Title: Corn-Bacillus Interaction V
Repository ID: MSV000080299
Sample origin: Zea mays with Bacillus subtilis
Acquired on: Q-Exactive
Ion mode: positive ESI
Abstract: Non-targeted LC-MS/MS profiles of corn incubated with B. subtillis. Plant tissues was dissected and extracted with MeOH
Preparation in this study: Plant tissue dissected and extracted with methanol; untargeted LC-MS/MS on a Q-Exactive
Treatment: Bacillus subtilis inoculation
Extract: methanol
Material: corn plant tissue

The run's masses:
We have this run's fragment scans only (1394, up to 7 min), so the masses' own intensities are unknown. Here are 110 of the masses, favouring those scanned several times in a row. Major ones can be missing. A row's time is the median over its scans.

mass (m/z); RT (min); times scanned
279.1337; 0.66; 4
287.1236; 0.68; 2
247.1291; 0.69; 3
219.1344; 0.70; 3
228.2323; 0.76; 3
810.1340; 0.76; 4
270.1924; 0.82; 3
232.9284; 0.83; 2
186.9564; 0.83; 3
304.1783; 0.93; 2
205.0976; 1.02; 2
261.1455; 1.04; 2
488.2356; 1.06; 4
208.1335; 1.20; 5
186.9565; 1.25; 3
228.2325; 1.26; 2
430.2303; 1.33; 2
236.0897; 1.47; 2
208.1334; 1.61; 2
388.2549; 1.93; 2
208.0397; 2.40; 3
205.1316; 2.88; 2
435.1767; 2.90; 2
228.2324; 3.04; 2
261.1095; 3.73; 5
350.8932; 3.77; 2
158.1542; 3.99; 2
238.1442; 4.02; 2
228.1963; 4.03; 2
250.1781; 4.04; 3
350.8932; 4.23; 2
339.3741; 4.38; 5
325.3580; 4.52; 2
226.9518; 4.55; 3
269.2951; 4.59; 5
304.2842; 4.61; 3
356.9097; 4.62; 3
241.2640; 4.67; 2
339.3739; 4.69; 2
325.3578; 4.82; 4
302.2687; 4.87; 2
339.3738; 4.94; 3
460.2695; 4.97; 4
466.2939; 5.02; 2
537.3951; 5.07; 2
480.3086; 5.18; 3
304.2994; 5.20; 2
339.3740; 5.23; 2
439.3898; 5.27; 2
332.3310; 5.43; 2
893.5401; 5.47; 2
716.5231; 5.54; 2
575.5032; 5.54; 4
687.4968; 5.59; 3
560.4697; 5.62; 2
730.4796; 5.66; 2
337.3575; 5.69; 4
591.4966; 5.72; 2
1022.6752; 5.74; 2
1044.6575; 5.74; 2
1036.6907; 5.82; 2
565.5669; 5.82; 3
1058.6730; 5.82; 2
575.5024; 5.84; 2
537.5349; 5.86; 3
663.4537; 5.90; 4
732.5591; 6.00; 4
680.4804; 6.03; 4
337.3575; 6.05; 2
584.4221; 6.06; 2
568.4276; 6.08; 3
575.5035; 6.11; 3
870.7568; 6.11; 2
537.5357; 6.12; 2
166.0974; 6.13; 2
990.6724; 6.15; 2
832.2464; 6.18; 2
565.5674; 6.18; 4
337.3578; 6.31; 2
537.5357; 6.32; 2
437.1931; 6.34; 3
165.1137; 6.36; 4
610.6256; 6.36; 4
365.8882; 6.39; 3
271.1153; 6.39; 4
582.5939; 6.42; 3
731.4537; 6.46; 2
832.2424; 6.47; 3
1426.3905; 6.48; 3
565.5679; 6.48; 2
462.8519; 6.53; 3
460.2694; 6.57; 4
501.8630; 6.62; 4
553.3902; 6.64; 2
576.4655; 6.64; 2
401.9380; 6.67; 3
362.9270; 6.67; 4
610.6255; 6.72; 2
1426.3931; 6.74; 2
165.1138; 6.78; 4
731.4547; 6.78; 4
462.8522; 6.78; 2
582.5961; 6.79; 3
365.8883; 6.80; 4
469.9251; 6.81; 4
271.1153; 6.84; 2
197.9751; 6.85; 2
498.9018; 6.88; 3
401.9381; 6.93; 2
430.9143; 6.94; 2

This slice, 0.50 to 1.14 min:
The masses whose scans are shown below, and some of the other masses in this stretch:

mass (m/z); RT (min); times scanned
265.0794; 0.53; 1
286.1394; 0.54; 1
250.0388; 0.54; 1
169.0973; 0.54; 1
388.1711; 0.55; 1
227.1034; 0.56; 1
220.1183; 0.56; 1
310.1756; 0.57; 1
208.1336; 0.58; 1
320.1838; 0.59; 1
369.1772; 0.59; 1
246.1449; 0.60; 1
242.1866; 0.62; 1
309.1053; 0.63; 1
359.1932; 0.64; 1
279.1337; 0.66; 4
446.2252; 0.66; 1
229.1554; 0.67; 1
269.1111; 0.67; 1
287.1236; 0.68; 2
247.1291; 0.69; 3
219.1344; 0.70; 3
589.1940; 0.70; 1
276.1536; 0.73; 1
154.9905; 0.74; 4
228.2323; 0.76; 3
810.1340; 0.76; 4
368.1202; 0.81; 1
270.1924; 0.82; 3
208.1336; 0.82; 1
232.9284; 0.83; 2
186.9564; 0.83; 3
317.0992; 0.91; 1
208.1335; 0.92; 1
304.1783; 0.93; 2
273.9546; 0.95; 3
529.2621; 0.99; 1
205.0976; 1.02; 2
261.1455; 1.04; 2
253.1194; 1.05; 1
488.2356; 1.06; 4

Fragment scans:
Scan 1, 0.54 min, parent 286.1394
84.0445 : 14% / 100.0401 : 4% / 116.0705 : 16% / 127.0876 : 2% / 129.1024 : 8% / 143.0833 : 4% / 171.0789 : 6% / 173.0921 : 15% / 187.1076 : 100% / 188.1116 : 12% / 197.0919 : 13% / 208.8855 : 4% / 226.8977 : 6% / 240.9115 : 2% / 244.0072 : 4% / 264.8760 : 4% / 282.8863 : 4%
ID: Likely formula C12H19N3O5 ([M+H]+, ion C12H20N3O5+). (p = 0.97).
Annotated peaks:
- m/z 197.0919 C9H13N2O3+ (C3H7NO2 lost)
- m/z 187.1076 C8H15N2O3+ (C4H5NO2 lost)
- m/z 173.0921 C7H13N2O3+ (C5H7NO2 lost)
- m/z 129.1024 C6H13N2O+ (C6H7NO4 lost)
- m/z 116.0705 C5H10NO2+ (C7H10N2O3 lost)
- m/z 100.0401 C4H6NO2+ (C8H14N2O3 lost)
- m/z 84.0445 C4H6NO+

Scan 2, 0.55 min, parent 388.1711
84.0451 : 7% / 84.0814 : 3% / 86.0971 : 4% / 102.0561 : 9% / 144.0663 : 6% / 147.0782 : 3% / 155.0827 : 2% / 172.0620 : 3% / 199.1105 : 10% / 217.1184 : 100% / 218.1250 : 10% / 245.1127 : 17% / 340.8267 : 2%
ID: Tentative composition C16H26N3O8+. (p = 0.58).
Annotated peaks:
- m/z 245.1127 C10H17N2O5+ (C6H9NO3 lost)
- m/z 217.1184 C9H17N2O4+ (C7H9NO4 lost)
- m/z 144.0663 C6H10NO3+
- m/z 86.0971 C5H12N+
- m/z 84.0451 C4H6NO+

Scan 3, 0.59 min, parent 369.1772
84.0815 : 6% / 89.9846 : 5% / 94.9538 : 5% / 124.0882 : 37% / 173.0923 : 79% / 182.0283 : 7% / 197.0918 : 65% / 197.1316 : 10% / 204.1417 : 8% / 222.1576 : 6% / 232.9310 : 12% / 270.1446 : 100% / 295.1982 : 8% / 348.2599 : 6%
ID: Low-mass fragments fit 173.0923 C7H13N2O3+, 84.0815 C5H10N+. Formula candidates: C16H25N4O6+, score 0.13. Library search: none.

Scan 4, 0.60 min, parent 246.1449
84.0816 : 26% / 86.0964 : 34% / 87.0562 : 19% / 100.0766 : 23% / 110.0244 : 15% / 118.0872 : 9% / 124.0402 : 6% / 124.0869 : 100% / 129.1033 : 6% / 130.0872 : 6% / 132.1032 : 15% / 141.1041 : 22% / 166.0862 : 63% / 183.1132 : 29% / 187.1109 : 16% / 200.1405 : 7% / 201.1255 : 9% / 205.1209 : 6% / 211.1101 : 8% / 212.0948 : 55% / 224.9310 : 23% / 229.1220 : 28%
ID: Likely formula C10H19N3O4 ([M+H]+, ion C10H20N3O4+). (p = 0.93). Class: Carboxylic acids and derivatives. A better scan would help confirm this.
Candidates for C10H19N3O4 [M+H]+, with the chance of each:
- 0.07 Asparaginyl-Isoleucine, CCC(C)C(NC(=O)C(N)CC(N)=O)C(=O)O
- 0.05 Asn-Leu, CC(C)CC(NC(=O)C(N)CC(N)=O)C(=O)O
- 0.88 none of these
Annotated peaks:
- m/z 200.1405 C9H18N3O2+ (CH2O2 lost)
- m/z 183.1132 C9H15N2O2+ (CH5NO2 lost)
- m/z 166.0862 C9H12NO2+
- m/z 130.0872 C6H12NO2+ (C4H8N2O2 lost)
- m/z 129.1033 C6H13N2O+ (C4H7NO3 lost)
- m/z 124.0869 C6H10N3+ (C4H10O4 lost)
- m/z 124.0402 C6H6NO2+
- m/z 118.0872 C5H12NO2+ (C5H8N2O2 lost)
- m/z 110.0244 C5H4NO2+
- m/z 100.0766 C5H10NO+ (C5H10N2O3 lost)
- m/z 87.0562 C3H7N2O+ (C7H13NO3 lost)
- m/z 86.0964 C5H12N+ (C5H8N2O4 lost)
- m/z 84.0816 C5H10N+ (C5H10N2O4 lost)

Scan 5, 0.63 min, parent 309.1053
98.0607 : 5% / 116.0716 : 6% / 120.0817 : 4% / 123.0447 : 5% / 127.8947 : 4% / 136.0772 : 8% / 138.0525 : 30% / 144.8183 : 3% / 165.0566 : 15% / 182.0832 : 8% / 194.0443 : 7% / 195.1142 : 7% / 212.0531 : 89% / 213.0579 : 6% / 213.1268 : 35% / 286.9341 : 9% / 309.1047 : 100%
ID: Likely formula C12H18N2O6 ([M+Na]+, ion C12H18N2NaO6+). (p = 0.92). Class: Carboxylic acids and derivatives. This ion alone may not settle the call.
Annotated peaks:
- m/z 309.1047 C12H18N2NaO6+ (precursor)
- m/z 212.0531 C7H11NNaO5+ (C5H7NO lost)
- m/z 194.0443 C9H8NO4+
- m/z 165.0566 C12H7N+•
- m/z 138.0525 C5H9NNaO2+ (C7H9NO4 lost)
- m/z 123.0447 C7H7O2+ (C5H11N2NaO4 lost)
- m/z 120.0817 C8H10N+ (C4H8NNaO6 lost)
- m/z 116.0716 C5H10NO2+ (C7H8NNaO4 lost)
- m/z 98.0607 C5H8NO+

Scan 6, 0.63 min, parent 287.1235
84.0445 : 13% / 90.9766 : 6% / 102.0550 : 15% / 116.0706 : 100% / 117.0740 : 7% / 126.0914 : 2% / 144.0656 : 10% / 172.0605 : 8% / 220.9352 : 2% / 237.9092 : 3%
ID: Comes out with scan 5, and together they fit one molecule, C12H18N2O6, as [M+Na]+ there and [M+H]+ here. The ion is then C12H19N2O6+.
Candidates for C12H18N2O6 [M+H]+, with the chance of each:
- 0.15 CC(=O)NC(CCC(=O)O)C(=O)N1CCCC1C(=O)O (in silico)
- 0.85 none of these
Annotated peaks:
- m/z 172.0605 C7H10NO4+ (C5H9NO2 lost)
- m/z 144.0656 C6H10NO3+ (C6H9NO3 lost)
- m/z 116.0706 C5H10NO2+ (C7H9NO4 lost)
- m/z 102.0550 C4H8NO2+ (C8H11NO4 lost)
- m/z 84.0445 C4H6NO+

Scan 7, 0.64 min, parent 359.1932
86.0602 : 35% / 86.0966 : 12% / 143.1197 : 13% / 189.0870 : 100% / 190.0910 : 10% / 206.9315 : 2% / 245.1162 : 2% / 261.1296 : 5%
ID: Likely formula C15H26N4O6 ([M+H]+, ion C15H27N4O6+). (p = 0.99). Class: Carboxylic acids and derivatives.
Candidates for C15H26N4O6 [M+H]+, with the chance of each:
- 0.10 CC(C)CC(NC(=O)CN)C(=O)N1CC(O)CC1C(=O)NCC(=O)O (in silico)
- 0.04 CCC(C)C(NC(=O)CN)C(=O)N1CC(O)CC1C(=O)NCC(=O)O (in silico)
- 0.86 none of these
Annotated peaks:
- m/z 189.0870 C7H13N2O4+ (C8H14N2O2 lost)
- m/z 86.0966 C5H12N+
- m/z 86.0602 C4H8NO+

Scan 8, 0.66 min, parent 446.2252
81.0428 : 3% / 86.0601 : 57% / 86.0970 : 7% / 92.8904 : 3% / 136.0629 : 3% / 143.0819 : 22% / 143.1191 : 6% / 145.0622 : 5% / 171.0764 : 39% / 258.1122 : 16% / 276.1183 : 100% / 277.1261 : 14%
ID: Likely formula C18H31N5O8 ([M+H]+, ion C18H32N5O8+). (p = 0.99).
Candidates for C18H31N5O8 [M+H]+, with the chance of each:
- 0.07 CC(C)CC(NC(=O)CN)C(=O)N1CC(O)CC1C(=O)NCC(=O)NC(CO)C(=O)O (in silico)
- 0.04 CCC(C)C(NC(=O)CN)C(=O)N1CC(O)CC1C(=O)NCC(=O)NC(CO)C(=O)O (in silico)
- 0.89 none of these
Annotated peaks:
- m/z 276.1183 C10H18N3O6+ (C8H14N2O2 lost)
- m/z 258.1122 C15H16NO3+
- m/z 171.0764 C7H11N2O3+
- m/z 143.0819 C6H11N2O2+
- m/z 86.0970 C5H12N+
- m/z 86.0601 C4H8NO+

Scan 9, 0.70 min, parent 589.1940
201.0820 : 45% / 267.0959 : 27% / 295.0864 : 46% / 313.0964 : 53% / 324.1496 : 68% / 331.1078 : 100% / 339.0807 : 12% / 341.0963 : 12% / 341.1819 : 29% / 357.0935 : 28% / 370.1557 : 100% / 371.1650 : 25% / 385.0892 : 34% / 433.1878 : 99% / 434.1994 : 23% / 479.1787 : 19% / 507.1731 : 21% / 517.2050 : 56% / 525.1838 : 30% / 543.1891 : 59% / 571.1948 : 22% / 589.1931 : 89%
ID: Precursor loses CH2O2 to 543.1891. Formula candidates: C31H33N4O4S2+, score 0.08. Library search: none.

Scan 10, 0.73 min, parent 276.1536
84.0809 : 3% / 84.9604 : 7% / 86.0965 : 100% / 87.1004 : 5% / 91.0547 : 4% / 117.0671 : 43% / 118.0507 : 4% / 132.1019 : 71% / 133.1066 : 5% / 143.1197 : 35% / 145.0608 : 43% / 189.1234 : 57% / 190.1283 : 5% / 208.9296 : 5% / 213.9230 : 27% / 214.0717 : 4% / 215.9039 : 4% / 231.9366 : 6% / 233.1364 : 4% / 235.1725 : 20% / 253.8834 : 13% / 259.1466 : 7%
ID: Low-mass fragments fit 145.0608 C5H9N2O3+, 86.0965 C5H12N+. No confident formula. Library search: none.

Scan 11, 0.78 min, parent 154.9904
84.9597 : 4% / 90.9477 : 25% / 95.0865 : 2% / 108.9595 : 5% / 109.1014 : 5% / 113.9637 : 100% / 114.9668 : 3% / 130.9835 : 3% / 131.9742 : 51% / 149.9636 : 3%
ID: Likely inorganic or metal-containing ion. (p = 0.80)

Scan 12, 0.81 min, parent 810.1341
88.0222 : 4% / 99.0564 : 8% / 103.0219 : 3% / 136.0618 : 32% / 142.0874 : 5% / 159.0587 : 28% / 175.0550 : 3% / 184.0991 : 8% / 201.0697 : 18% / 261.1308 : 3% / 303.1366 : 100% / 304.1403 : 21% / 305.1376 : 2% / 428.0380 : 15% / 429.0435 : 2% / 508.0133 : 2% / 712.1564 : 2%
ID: Neutral formula C23H38N7O17P3S ([M+H]+); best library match Acetyl-CoA, SMILES CC(=O)SCCNC(=O)CCNC(=O)C(O)C(C)(C)COP(=O)(O)OP(=O)(O)OCC1OC(n2cnc3c(N)ncnc32)C(O)C1OP(=O)(O)O.
Annotated peaks:
- m/z 159.0587 C6H11N2OS+
- m/z 136.0618 C5H6N5+ protonated adenine

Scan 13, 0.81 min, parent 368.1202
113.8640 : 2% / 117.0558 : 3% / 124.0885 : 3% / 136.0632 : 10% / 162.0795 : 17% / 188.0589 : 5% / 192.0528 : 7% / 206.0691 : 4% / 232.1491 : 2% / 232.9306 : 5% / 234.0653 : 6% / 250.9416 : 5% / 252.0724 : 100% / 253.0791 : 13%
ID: Likely formula C14H17N5O7 ([M+H]+, ion C14H18N5O7+). (p = 0.99). Class: Purine nucleosides.
Candidates for C14H17N5O7 [M+H]+, with the chance of each:
- 0.21 O=C(O)CC(Nc1ncnc2c1ncn2C1CC(O)C(CO)O1)C(=O)O (in silico)
- 0.79 none of these
Annotated peaks:
- m/z 253.0791 C6H13N4O7+ (C8H5N lost)
- m/z 252.0724 C9H10N5O4+ (C5H8O3 lost)
- m/z 162.0795 C9H10N2O+•
- m/z 136.0632 C7H8N2O+•

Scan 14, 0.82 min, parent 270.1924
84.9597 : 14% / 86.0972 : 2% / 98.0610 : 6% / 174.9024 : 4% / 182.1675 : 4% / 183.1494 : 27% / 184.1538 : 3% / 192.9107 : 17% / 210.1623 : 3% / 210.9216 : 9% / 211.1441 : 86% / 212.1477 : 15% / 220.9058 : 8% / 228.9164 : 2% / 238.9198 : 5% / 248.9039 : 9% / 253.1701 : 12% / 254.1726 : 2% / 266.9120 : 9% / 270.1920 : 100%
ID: Likely formula C12H23N5O2 ([M+H]+, ion C12H24N5O2+). A better scan would help confirm this. (p = 0.70).
Candidates for C12H23N5O2 [M+H]+, with the chance of each:
- 0.21 cyclo(L-Leu-Arg), CC(C)CC1NC(=O)C(CCCNC(=N)N)NC1=O
- 0.03 CCC(C)C1NC(=O)C(CCCNC(=N)N)NC1=O (in silico)
- 0.76 none of these
Annotated peaks:
- m/z 270.1920 C12H24N5O2+ (precursor)
- m/z 211.1441 C11H19N2O2+ (CH5N3 lost)
- m/z 183.1494 C10H19N2O+ (C2H5N3O lost)
- m/z 98.0610 C5H8NO+ (C7H16N4O lost)

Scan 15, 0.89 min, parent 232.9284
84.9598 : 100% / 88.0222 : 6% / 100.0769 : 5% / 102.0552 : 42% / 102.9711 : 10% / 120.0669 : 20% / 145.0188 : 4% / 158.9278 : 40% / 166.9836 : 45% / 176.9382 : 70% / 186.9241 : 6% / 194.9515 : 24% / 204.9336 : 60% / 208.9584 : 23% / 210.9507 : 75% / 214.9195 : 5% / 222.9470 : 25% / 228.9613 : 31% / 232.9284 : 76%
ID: Likely inorganic or metal-containing ion. (p = 0.80)

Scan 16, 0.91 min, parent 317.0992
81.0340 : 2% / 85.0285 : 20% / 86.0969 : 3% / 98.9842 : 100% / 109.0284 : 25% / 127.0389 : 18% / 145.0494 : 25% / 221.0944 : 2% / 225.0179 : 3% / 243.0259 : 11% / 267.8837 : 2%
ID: Likely formula C10H21O9P ([M+H]+, ion C10H22O9P+). (p = 0.97). Class: Organooxygen compounds.
Candidates for C10H21O9P [M+H]+, with the chance of each:
- 0.08 CCCCOC1OC(COP(=O)(O)O)C(O)C(O)C1O (in silico)
- 0.03 CCC(C)OC1OC(COP(=O)(O)O)C(O)C(O)C1O (in silico)
- 0.89 none of these
Annotated peaks:
- m/z 243.0259 C6H12O8P+ (C4H10O lost)
- m/z 145.0494 C6H9O4+
- m/z 127.0389 C6H7O3+
- m/z 109.0284 C6H5O2+
- m/z 98.9842 H4O4P+
- m/z 85.0285 C4H5O2+

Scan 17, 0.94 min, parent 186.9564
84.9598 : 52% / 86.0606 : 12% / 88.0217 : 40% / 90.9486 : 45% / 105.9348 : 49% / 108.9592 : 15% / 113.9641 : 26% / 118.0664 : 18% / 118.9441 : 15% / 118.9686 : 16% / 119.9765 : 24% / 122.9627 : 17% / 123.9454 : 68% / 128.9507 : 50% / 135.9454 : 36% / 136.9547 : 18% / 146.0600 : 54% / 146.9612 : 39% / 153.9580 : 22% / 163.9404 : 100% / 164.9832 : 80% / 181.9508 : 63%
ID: Likely inorganic or metal-containing ion. (p = 0.80)

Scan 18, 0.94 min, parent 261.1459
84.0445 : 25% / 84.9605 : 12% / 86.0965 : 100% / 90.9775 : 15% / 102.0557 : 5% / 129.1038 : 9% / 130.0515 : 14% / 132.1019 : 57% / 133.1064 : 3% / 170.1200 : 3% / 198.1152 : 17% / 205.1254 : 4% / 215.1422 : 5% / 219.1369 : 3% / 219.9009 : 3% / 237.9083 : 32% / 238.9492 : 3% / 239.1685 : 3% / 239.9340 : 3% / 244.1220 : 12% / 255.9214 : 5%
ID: [M+H]+ of C11H20N2O5; a weak lead is gamma-Glutamylleucine, CC(C)CC(NC(=O)CCC(N)C(=O)O)C(=O)O or something close to it. A better scan would help confirm this. (p = 0.58).
Candidates for C11H20N2O5 [M+H]+, with the chance of each:
- 0.20 gamma-Glutamylleucine, CC(C)CC(NC(=O)CCC(N)C(=O)O)C(=O)O
- 0.08 gamma-Glu-Ile, CCC(C)C(NC(=O)CCC(N)C(=O)O)C(=O)O
- 0.72 none of these
Annotated peaks:
- m/z 132.1019 C6H14NO2+ (C5H7NO3 lost)
- m/z 102.0557 C4H8NO2+ (C7H13NO3 lost)
- m/z 86.0965 C5H12N+ (C6H9NO5 lost)
- m/z 84.0445 C4H6NO+ (C7H15NO4 lost)

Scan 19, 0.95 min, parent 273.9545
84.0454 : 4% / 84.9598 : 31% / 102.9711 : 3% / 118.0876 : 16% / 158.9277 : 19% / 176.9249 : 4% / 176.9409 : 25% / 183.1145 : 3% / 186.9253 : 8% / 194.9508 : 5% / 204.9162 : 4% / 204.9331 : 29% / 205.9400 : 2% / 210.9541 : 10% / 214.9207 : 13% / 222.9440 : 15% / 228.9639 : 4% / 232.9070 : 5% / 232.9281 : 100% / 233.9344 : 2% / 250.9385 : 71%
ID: Likely inorganic or metal-containing ion. (p = 0.80)

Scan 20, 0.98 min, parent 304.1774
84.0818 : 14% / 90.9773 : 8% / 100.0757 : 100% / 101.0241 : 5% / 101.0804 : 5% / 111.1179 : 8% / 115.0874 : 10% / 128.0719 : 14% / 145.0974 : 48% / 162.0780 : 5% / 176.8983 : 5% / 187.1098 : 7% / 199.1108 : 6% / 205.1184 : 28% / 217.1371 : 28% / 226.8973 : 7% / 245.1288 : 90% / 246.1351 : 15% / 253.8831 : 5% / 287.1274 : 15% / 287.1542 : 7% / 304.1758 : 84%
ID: [M+H]+ of C15H21N5O2; a weak lead is N=C(N)NCCCC1NC(=O)C(Cc2ccccc2)NC1=O or something close to it. A better scan would help confirm this. (p = 0.65).
Annotated peaks:
- m/z 304.1758 C15H22N5O2+ (precursor)
- m/z 245.1288 C14H17N2O2+ (CH5N3 lost)
- m/z 162.0780 C7H8N5+ (C8H14O2 lost)
- m/z 145.0974 C6H13N2O2+ (C9H9N3 lost)
- m/z 115.0874 C5H11N2O+ (C10H11N3O lost)
- m/z 111.1179 C8H15+ (C7H7N5O2 lost)
- m/z 100.0757 C5H10NO+

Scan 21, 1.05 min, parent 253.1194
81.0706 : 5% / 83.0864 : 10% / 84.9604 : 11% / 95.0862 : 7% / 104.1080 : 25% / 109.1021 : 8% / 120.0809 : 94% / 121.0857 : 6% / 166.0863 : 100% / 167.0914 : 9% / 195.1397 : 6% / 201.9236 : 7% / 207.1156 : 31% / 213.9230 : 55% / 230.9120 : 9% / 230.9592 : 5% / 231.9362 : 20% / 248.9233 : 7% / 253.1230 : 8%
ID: Tentative composition C12H17N2O4+. (p = 0.75).
Candidates for C12H16N2O4 [M+H]+, with the chance of each:
- 0.13 Ser-phe, NC(CO)C(=O)NC(Cc1ccccc1)C(=O)O
- 0.87 none of these
Annotated peaks:
- m/z 166.0863 C9H12NO2+ (C3H5NO2 lost)
- m/z 120.0809 C8H10N+ (C4H7NO4 lost)
- m/z 109.1021 C8H13+ (C4H4N2O4 lost)
- m/z 95.0862 C7H11+ (C5H6N2O4 lost)
- m/z 83.0864 C6H11+ (C6H6N2O4 lost)
- m/z 81.0706 C6H9+ (C6H8N2O4 lost)

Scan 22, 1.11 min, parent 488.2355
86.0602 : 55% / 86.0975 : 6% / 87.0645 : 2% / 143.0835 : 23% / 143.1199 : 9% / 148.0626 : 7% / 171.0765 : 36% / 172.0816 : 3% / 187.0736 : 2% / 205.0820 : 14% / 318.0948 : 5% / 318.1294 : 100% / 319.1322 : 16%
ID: [M+H]+ of C20H33N5O9; a weak lead is CC(C)CC(NC(=O)CN)C(=O)N1CC(O)CC1C(=O)NCC(=O)NC(CCC(=O)O)C(=O)O or something close to it. (p = 0.52).
Candidates for C20H33N5O9 [M+H]+, with the chance of each:
- 0.41 CC(C)CC(NC(=O)CN)C(=O)N1CC(O)CC1C(=O)NCC(=O)NC(CCC(=O)O)C(=O)O
- 0.04 CCC(C)C(NC(=O)CN)C(=O)N1CC(O)CC1C(=O)NCC(=O)NC(CCC(=O)O)C(=O)O (in silico)
- 0.55 none of these
Annotated peaks:
- m/z 318.1294 C12H20N3O7+ (C8H14N2O2 lost)
- m/z 205.0820 C7H13N2O5+
- m/z 171.0765 C7H11N2O3+
- m/z 148.0626 C6H6N5+
- m/z 86.0975 C5H12N+
- m/z 86.0602 C4H8NO+

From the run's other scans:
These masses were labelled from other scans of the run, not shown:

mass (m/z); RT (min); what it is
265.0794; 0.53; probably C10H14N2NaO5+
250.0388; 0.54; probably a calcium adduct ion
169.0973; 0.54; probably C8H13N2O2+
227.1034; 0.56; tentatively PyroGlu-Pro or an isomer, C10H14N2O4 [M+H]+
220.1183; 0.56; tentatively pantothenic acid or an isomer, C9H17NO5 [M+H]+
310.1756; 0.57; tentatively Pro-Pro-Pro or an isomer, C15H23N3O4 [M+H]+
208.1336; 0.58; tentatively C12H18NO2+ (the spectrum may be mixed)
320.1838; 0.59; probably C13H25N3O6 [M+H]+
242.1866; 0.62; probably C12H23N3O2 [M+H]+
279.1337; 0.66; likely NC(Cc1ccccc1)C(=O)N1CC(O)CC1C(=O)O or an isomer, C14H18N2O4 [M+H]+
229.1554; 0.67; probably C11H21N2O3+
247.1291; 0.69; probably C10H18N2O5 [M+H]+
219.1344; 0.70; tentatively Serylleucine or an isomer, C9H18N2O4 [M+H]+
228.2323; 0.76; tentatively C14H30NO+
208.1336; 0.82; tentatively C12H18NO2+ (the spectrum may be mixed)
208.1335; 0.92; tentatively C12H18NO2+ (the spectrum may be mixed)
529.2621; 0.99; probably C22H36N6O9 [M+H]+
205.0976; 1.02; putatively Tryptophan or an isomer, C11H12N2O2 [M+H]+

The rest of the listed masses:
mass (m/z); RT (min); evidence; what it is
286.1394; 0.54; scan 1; probably C12H19N3O5 [M+H]+
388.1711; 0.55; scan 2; tentatively C16H26N3O8+
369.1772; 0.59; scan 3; unknown
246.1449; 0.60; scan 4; probably C10H19N3O4 [M+H]+
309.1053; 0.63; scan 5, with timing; probably [M+Na]+ of the molecule that gives 287.1236 (C12H18N2O6)
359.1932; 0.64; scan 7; probably C15H26N4O6 [M+H]+
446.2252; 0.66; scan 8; probably C18H31N5O8 [M+H]+
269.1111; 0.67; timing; probably [M+Na]+ of the molecule that gives 247.1291 (C10H18N2O5)
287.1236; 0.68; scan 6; probably C12H18N2O6 [M+H]+
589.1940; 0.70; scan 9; unknown
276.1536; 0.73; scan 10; unknown
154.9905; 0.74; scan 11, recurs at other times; probably an inorganic or metal-containing ion (perhaps background, or a peak's tail)
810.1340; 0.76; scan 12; putatively Acetyl-CoA, C23H38N7O17P3S [M+H]+
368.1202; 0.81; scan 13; probably C14H17N5O7 [M+H]+
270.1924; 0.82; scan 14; probably C12H23N5O2 [M+H]+
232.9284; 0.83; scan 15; probably an inorganic or metal-containing ion
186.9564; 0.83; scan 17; probably an inorganic or metal-containing ion
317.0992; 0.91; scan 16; probably C10H21O9P [M+H]+
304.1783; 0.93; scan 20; tentatively N=C(N)NCCCC1NC(=O)C(Cc2ccccc2)NC1=O or an isomer, C15H21N5O2 [M+H]+
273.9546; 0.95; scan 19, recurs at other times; probably an inorganic or metal-containing ion (perhaps background, or a peak's tail)
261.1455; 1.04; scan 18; tentatively gamma-Glutamylleucine or an isomer, C11H20N2O5 [M+H]+
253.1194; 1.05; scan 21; tentatively C12H17N2O4+
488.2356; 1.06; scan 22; tentatively CC(C)CC(NC(=O)CN)C(=O)N1CC(O)CC1C(=O)NCC(=O)NC(CCC(=O)O)C(=O)O or an isomer, C20H33N5O9 [M+H]+

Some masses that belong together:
- At 0.68 min, 2 masses probably come from one molecule, C12H18N2O6: 287.1236 [M+H]+ and 309.1053 [M+Na]+.
- At 0.69 min, 2 masses probably come from one molecule, C10H18N2O5: 247.1291 [M+H]+ and 269.1111 [M+Na]+.